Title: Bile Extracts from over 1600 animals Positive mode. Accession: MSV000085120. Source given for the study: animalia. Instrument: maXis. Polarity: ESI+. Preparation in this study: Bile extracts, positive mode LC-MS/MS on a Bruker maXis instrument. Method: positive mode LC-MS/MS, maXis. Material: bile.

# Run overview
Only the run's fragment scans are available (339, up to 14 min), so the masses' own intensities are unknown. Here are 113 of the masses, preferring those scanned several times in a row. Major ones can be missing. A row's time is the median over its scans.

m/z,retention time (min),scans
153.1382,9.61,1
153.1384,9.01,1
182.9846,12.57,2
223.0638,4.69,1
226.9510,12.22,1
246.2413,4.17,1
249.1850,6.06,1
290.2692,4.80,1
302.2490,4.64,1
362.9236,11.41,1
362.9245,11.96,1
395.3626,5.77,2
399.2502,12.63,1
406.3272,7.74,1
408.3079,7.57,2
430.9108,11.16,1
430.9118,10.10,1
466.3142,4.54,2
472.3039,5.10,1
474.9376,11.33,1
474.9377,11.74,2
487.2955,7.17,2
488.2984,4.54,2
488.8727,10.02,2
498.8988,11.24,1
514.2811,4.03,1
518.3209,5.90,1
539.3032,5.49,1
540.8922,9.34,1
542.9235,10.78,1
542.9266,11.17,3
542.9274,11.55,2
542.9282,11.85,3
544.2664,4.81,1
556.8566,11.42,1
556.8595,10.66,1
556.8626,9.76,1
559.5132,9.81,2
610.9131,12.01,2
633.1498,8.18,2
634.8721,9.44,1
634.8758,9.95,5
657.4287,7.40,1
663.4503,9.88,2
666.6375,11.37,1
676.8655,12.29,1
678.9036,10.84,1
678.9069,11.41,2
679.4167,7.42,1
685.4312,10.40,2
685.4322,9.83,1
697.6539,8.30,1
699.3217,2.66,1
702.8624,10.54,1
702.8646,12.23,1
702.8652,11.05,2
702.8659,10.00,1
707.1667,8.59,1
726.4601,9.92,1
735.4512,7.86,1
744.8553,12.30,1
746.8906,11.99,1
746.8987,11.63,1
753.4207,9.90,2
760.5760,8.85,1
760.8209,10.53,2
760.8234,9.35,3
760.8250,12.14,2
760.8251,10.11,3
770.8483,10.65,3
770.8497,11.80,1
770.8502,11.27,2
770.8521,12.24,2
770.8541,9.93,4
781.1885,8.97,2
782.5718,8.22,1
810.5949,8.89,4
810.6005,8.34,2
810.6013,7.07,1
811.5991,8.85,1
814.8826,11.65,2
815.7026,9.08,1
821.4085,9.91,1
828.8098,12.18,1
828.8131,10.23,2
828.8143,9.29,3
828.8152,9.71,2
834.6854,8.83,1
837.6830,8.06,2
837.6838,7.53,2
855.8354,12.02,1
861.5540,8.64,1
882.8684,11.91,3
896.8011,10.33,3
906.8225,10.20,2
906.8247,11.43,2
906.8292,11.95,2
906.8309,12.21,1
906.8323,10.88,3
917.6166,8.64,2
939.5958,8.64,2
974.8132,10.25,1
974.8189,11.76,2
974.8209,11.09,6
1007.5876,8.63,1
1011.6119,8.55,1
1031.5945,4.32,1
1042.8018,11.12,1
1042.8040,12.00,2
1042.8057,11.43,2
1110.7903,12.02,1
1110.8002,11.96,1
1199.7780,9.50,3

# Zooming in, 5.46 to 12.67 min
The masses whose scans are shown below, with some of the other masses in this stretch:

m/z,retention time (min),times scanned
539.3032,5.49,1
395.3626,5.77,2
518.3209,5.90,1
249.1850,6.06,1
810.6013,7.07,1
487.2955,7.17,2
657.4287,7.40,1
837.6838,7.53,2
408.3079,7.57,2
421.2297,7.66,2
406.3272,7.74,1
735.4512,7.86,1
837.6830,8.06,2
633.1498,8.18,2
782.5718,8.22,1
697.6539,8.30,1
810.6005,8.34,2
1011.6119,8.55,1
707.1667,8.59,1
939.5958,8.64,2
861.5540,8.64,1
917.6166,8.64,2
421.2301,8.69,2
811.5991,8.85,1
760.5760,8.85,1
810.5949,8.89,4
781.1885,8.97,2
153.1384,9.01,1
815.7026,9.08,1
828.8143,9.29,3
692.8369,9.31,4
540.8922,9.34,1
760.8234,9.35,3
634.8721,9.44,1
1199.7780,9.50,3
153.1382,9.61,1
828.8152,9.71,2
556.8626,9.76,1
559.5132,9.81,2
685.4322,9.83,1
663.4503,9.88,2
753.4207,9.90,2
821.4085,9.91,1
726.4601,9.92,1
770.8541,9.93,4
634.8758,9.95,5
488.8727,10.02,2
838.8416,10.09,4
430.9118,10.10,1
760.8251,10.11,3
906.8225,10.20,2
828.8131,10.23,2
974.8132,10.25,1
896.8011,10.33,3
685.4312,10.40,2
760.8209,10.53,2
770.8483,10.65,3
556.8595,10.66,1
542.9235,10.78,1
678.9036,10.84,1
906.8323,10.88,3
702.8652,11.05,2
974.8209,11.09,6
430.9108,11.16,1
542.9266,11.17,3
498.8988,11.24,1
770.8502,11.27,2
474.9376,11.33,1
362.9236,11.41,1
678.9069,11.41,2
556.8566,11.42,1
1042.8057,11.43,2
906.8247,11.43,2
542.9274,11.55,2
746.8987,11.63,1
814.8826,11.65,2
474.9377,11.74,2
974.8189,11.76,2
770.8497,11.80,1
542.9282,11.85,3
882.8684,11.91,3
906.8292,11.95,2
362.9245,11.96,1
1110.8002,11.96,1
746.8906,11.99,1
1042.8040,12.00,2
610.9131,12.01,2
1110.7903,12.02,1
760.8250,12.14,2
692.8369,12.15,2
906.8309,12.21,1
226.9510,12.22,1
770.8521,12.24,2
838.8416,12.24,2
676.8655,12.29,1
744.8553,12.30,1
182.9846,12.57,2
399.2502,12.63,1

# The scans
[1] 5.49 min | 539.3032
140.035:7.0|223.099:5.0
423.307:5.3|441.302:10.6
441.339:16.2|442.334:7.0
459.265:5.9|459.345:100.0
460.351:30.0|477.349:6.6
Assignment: The ion is C27H48NaO7S+. This scan alone may not settle the call.

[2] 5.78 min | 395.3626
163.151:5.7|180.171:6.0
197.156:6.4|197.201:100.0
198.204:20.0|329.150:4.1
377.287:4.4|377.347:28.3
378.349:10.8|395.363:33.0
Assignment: Tentative composition C24H47N2O2+. This scan alone may not settle the call.
Fragment ions:
  197.201 C12H25N2+
  395.363 C24H47N2O2+ (precursor)
Structure candidates for C24H46N2O2 [M+H]+, most likely first:
  1,14-diazacyclohexacosane-2,15-dione, O=C1CCCCCCCCCCCNC(=O)CCCCCCCCCCCN1, p=0.25
  other, p=0.75

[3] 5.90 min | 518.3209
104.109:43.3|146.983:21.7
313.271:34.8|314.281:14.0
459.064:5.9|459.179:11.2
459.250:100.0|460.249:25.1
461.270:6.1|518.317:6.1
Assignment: The ion is C24H50NNaO7P+. This scan alone may not settle the call.

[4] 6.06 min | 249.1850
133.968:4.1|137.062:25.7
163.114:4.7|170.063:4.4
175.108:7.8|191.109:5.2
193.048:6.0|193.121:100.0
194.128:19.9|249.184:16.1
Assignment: Tentative composition C16H25O2+. This scan alone may not settle the call.
Fragment ions:
  193.121 C12H17O2+ (loss of C4H8)
  194.128 C12H18O2+•
  249.184 C16H25O2+ (precursor)
Structure candidates for C16H24O2 [M+H]+, most likely first:
  3',5'-Bis(tert-butyl)-4'-hydroxyacetophenone, CC(=O)c1cc(C(C)(C)C)c(O)c(C(C)(C)C)c1, p=0.27
  other, p=0.73

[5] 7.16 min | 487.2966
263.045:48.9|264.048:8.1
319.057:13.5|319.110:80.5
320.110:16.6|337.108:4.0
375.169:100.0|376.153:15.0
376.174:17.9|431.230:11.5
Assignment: Tentatively CC(C)(C)c1cc2c(c(C(C)(C)C)c1)OP(=O)(O)Oc1c(cc(C(C)(C)C)cc1C(C)(C)C)C2 (C29H43O4P, [M+H]+). This scan alone may not settle the call.
Fragment ions:
  263.045 C13H12O4P+
  375.169 C21H28O4P+
  431.230 C25H36O4P+ (loss of C4H8)
Structure candidates for C29H43O4P [M+H]+, most likely first:
  CC(C)(C)c1cc2c(c(C(C)(C)C)c1)OP(=O)(O)Oc1c(cc(C(C)(C)C)cc1C(C)(C)C)C2, p=0.52
  other, p=0.48

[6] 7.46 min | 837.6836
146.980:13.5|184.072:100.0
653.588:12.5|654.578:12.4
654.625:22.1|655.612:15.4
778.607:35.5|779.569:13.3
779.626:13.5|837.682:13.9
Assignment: C49H94N2O6P+; most likely C49H93N2O6P as [M+H]+. No structure assigned.
Fragment ions:
  184.072 C5H15NO4P+
  654.578 C43H76NO3+
  778.607 C46H85NO6P+ (loss of C3H9N)
  779.626 C47H88O6P+ (loss of C2H6N2)
  837.682 C49H94N2O6P+ (precursor)

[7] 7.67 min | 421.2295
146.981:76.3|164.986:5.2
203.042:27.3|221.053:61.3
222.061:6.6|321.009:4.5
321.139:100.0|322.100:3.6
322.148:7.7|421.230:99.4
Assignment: C18H39NaO7P+; most likely C18H39O7P as [M+Na]+. No structure assigned. Class: Organic phosphoric acids and derivatives.
Fragment ions:
  146.981 C2H5NaO4P+
  203.042 C6H13NaO4P+
  221.053 C6H15NaO5P+
  421.230 C18H39NaO7P+ (precursor)
Structure candidates for C18H39O7P [M+Na]+, most likely first:
  Tri(butoxyethyl)phosphate, CCCCOCCOP(=O)(OCCOCCCC)OCCOCCCC, p=0.17
  other, p=0.83

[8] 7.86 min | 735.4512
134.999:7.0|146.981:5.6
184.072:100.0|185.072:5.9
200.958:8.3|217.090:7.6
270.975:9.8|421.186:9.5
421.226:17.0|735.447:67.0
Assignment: A weak lead: SM 33:5;O3, C38H69N2O7P, [M+K]+.
Fragment ions:
  270.975 C8H9KO6P+
  735.447 C38H69KN2O7P+ (precursor)

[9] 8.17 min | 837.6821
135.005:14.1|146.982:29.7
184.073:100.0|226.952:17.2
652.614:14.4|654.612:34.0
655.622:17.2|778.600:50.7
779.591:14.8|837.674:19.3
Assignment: Tentative composition C47H95N2NaO6P+. This scan alone may not settle the call.
Fragment ions:
  146.982 C4H4O4P+
  778.600 C44H86NNaO6P+ (loss of C3H9N)
  837.674 C47H95N2NaO6P+ (precursor)

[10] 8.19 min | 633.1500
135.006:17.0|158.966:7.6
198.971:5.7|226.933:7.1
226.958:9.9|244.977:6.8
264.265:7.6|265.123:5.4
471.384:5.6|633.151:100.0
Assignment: Reads as siloxane background ion. This scan alone may not settle the call.

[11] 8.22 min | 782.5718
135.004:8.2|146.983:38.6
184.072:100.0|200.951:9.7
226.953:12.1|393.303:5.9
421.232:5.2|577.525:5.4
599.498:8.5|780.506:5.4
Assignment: A weak lead: PC 36:4, C44H80NO8P, [M+H]+. This scan alone may not settle the call.
Fragment ions:
  146.983 C4H4O4P+
  184.072 C5H15NO4P+
  421.232 C20H38O7P+
  577.525 C34H74O4P+
  599.498 C39H67O4+

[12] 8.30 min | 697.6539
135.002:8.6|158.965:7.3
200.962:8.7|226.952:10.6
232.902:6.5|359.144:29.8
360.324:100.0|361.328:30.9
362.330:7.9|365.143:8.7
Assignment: Tentative composition C44H86N2NaO2+. This ion alone may not settle the call.

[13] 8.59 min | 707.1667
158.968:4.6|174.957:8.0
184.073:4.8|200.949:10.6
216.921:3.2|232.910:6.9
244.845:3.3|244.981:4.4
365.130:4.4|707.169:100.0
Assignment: Reads as siloxane background ion. This scan alone may not settle the call.

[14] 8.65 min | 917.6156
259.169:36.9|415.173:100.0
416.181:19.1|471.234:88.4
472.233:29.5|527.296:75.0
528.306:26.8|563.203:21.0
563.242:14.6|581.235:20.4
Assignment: Tentative composition C56H85O10+.
Fragment ions:
  259.169 C17H23O2+
  415.173 C23H27O7+
  416.181 C23H28O7+•
  471.234 C27H35O7+
  527.296 C31H43O7+
  528.306 C31H44O7+•
  581.235 C32H37O10+
Structure candidates for C56H84O10 [M+H]+, most likely first:
  CC(C)(C)c1cc(CCC(=O)OCC(CO)(COC(=O)CCc2cc(C(C)(C)C)c(O)c(C(C)(C)C)c2)COC(=O)CCc2cc(C(C)(C)C)c(O)c(C(C)(C)C)c2)cc(C(C)(C)C)c1O, p=0.47
  other, p=0.53

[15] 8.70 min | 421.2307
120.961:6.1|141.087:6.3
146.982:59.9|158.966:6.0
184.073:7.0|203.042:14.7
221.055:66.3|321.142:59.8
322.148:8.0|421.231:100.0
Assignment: C18H39NaO7P+; most likely C18H39O7P as [M+Na]+. No structure assigned.

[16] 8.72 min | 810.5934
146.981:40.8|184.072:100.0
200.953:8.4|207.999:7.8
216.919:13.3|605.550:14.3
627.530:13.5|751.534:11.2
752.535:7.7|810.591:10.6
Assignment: Probably PC 38:4, C46H84NO8P, as [M+H]+.
Fragment ions:
  184.072 C5H15NO4P+
  207.999 C5H7NO6P+
  627.530 C41H71O4+
  810.591 C46H85NO8P+ (precursor)

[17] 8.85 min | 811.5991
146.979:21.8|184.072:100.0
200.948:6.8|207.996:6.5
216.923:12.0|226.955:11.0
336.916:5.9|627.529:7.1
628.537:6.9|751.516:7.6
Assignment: A weak lead: PC 38:4, C46H84NO8P, [M+H]+. What was isolated is the M+1 isotope of that ion.

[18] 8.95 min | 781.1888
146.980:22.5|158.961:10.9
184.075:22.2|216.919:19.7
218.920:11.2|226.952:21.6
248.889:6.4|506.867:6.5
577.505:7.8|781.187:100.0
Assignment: Reads as siloxane background ion. This scan alone may not settle the call.

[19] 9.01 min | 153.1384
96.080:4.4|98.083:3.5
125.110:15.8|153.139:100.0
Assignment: The ion is C9H17N2+.

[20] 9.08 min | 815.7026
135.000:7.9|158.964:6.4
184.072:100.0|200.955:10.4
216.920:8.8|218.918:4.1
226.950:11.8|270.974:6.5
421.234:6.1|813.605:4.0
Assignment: C47H96N2O6P+; most likely C47H95N2O6P as [M+H]+. No structure assigned. This scan alone may not settle the call.
Fragment ions:
  184.072 C5H15NO4P+

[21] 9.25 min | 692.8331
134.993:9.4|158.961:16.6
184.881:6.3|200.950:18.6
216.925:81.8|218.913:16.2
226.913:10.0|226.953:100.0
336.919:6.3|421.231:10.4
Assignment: Reads as inorganic or metal-containing ion.

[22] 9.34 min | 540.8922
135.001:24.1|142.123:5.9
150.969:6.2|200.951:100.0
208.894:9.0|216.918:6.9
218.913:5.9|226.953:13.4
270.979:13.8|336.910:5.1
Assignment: Reads as inorganic or metal-containing ion.

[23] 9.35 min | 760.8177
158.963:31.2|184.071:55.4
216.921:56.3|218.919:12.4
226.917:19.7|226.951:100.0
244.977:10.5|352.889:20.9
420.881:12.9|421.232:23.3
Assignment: Likely salt cluster ion: C10H10O20ClNa12+.

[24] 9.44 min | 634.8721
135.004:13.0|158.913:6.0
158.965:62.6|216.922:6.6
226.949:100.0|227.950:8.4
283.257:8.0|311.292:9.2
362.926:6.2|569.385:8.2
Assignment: Reads as salt cluster ion.

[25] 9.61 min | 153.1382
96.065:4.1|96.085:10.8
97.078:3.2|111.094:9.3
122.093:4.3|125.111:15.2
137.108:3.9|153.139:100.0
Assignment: The ion is C9H17N2+. This scan alone may not settle the call.

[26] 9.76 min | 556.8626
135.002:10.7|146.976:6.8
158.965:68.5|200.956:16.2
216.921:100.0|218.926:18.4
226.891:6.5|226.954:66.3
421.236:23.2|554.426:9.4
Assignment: Reads as inorganic or metal-containing ion.

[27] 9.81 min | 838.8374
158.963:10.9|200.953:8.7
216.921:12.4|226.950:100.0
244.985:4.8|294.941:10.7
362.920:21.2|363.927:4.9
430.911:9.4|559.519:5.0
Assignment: Reads as salt cluster ion.

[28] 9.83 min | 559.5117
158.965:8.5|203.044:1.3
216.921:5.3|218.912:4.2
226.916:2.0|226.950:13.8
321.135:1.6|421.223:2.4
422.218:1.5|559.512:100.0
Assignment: Reads as inorganic or metal-containing ion.

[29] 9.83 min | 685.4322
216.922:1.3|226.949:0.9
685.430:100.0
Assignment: The ion is C42H63NaO4P+. This ion alone may not settle the call.

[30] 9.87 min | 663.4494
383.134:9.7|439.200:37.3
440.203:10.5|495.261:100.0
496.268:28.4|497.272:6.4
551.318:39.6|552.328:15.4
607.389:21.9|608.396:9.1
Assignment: [M+H]+ of C42H63O4P, probably Tris(2,4-di-tert-butylphenyl)phosphate, CC(C)(C)c1ccc(OP(=O)(Oc2ccc(C(C)(C)C)cc2C(C)(C)C)Oc2ccc(C(C)(C)C)cc2C(C)(C)C)c(C(C)(C)C)c1. Class: Organic phosphoric acids and derivatives.
Fragment ions:
  439.200 C26H32O4P+
  495.261 C30H40O4P+
  496.268 C30H41O4P+•
  607.389 C38H56O4P+ (loss of C4H8)
Structure candidates for C42H63O4P [M+H]+, most likely first:
  Tris(2,4-di-tert-butylphenyl)phosphate, CC(C)(C)c1ccc(OP(=O)(Oc2ccc(C(C)(C)C)cc2C(C)(C)C)Oc2ccc(C(C)(C)C)cc2C(C)(C)C)c(C(C)(C)C)c1, p=0.83
  other, p=0.17

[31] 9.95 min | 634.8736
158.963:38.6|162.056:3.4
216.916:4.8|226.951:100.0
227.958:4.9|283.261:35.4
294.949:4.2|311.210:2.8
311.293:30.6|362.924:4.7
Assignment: Reads as salt cluster ion.

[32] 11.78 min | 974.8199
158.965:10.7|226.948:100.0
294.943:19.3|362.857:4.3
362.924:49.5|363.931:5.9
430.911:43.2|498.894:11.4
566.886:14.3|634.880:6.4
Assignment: Tentative composition C63H108NO6+. This scan alone may not settle the call. Much of the strong signal is not assigned to this ion.

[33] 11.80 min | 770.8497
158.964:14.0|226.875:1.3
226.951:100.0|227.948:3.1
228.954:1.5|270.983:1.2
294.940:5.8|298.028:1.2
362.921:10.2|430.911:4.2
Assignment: Reads as salt cluster ion. This scan alone may not settle the call.

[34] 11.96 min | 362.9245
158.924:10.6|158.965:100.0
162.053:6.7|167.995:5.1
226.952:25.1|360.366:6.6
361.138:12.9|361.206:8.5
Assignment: Reads as salt cluster ion.

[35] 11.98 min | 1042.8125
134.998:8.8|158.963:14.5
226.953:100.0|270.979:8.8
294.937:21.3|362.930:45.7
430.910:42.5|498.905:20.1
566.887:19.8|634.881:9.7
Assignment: Likely salt cluster ion: C15H11O26F6Na14+.

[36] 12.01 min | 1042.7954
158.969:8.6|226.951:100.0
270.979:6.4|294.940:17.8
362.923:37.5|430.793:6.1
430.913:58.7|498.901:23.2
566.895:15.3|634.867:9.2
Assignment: Reads as salt cluster ion.

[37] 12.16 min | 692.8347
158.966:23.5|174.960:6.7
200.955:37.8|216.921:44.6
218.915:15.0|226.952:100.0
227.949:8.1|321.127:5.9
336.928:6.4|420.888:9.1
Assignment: Reads as inorganic or metal-containing ion.

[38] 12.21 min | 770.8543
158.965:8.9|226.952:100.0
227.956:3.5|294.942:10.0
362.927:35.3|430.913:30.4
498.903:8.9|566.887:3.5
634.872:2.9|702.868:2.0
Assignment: Reads as salt cluster ion. This scan alone may not settle the call.

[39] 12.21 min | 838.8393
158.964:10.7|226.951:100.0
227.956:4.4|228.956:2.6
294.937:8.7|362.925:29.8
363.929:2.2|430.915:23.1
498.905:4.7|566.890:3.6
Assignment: Reads as salt cluster ion.

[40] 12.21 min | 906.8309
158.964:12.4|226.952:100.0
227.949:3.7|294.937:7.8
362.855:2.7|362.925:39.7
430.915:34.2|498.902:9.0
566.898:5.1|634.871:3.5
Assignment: Reads as salt cluster ion. This scan alone may not settle the call.

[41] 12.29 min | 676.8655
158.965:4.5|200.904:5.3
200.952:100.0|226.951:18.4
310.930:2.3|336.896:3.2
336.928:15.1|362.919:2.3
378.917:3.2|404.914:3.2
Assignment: Reads as inorganic or metal-containing ion.

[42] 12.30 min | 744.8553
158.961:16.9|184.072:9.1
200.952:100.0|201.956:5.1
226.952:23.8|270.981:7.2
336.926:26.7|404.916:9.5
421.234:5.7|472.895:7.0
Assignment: Likely salt cluster ion: C8H13O22PNa11+.

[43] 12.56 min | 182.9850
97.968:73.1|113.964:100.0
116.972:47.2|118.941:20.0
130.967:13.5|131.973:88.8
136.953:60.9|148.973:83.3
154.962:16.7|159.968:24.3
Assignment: Reads as inorganic or metal-containing ion.

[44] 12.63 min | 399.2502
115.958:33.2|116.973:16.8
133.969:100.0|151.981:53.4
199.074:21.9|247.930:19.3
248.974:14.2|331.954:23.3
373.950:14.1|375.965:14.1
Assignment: Tentative composition C18H40O7P+. Much of the strong signal is not assigned to this ion.

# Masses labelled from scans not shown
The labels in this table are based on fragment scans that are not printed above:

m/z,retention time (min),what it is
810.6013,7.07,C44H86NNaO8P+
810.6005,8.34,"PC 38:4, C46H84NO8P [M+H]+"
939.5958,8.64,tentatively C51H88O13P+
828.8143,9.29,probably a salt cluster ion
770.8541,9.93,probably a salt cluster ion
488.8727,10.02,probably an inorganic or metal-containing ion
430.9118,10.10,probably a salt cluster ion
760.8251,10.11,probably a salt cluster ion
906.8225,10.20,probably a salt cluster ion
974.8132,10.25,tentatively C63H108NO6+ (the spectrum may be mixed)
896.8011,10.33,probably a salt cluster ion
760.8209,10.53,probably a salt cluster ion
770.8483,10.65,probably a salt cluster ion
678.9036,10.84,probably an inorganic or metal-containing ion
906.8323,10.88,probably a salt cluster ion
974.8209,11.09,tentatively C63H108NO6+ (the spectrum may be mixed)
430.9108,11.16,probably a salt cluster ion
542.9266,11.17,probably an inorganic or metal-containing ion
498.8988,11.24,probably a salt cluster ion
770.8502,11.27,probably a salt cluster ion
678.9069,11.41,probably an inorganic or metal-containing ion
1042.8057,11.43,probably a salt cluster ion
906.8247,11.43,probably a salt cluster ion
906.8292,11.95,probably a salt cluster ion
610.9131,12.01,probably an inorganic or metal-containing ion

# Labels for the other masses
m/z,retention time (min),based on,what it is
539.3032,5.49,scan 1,probably C27H48NaO7S+
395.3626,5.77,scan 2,tentatively C24H47N2O2+
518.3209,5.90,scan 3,probably C24H50NNaO7P+
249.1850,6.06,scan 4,tentatively C16H25O2+
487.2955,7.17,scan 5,"tentatively CC(C)(C)c1cc2c(c(C(C)(C)C)c1)OP(=O)(O)Oc1c(cc(C(C)(C)C)cc1C(C)(C)C)C2, C29H43O4P [M+H]+, usually a lab contaminant"
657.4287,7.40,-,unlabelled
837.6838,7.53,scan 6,probably C49H93N2O6P [M+H]+
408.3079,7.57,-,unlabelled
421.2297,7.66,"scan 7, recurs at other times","probably C18H39O7P [M+Na]+ (perhaps background, or a peak's tail)"
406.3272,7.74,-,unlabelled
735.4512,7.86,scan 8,"tentatively SM 33:5;O3, C38H69N2O7P [M+K]+"
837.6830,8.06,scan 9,tentatively C47H95N2NaO6P+
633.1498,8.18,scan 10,probably a siloxane background ion
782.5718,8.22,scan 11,"tentatively PC 36:4, C44H80NO8P [M+H]+"
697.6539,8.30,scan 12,tentatively C44H86N2NaO2+
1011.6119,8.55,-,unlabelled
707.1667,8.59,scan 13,probably a siloxane background ion
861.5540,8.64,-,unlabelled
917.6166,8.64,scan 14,tentatively C56H85O10+
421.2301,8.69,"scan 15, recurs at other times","probably C18H39O7P [M+Na]+ (perhaps background, or a peak's tail)"
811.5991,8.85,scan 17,perhaps an isotope peak of C46H85NO8P+
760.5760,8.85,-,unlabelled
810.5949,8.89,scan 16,"likely PC 38:4, C46H84NO8P [M+H]+"
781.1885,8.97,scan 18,probably a siloxane background ion
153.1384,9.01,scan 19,probably C9H17N2+
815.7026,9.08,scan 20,probably C47H95N2O6P [M+H]+
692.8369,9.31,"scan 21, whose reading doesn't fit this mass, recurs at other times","unlabelled (perhaps background, or a peak's tail)"
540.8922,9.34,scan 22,probably an inorganic or metal-containing ion
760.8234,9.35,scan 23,probably a salt cluster ion
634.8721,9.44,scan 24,probably a salt cluster ion
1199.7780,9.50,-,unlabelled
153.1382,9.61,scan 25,probably C9H17N2+
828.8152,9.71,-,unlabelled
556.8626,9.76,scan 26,probably an inorganic or metal-containing ion
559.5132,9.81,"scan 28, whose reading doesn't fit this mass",unlabelled
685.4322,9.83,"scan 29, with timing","probably [M+Na]+ of the molecule that gives 663.4503 (likely Tris(2,4-di-tert-butylphenyl)phosphate), usually a lab contaminant"
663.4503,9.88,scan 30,"likely Tris(2,4-di-tert-butylphenyl)phosphate, C42H63O4P [M+H]+, usually a lab contaminant"
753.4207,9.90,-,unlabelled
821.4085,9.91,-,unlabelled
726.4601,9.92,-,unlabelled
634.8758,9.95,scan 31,probably a salt cluster ion
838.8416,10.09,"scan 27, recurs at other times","probably a salt cluster ion (perhaps background, or a peak's tail)"
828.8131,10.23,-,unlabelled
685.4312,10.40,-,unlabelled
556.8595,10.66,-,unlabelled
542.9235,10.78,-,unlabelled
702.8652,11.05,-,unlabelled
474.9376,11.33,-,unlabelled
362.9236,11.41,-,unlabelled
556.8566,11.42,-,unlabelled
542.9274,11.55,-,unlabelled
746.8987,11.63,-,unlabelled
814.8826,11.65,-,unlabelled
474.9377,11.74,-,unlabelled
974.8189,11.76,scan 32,tentatively C63H108NO6+ (the spectrum may be mixed)
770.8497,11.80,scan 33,probably a salt cluster ion
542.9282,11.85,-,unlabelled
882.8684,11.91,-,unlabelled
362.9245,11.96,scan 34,probably a salt cluster ion
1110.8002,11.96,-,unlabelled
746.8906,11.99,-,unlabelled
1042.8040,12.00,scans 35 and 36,probably a salt cluster ion
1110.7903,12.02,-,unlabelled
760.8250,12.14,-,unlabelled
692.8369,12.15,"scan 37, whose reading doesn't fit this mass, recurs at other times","unlabelled (perhaps background, or a peak's tail)"
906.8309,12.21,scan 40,probably a salt cluster ion
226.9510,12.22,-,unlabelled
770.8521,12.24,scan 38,probably a salt cluster ion
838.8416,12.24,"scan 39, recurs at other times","probably a salt cluster ion (perhaps background, or a peak's tail)"
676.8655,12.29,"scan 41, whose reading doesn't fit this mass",unlabelled
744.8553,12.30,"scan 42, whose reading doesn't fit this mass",unlabelled
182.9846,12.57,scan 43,probably an inorganic or metal-containing ion
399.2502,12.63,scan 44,tentatively C18H40O7P+ (the spectrum may be mixed)

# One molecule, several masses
- At 9.88 min, 2 masses probably come from one molecule, likely Tris(2,4-di-tert-butylphenyl)phosphate (C42H63O4P), usually a lab contaminant: 663.4503 [M+H]+ and 685.4322 [M+Na]+.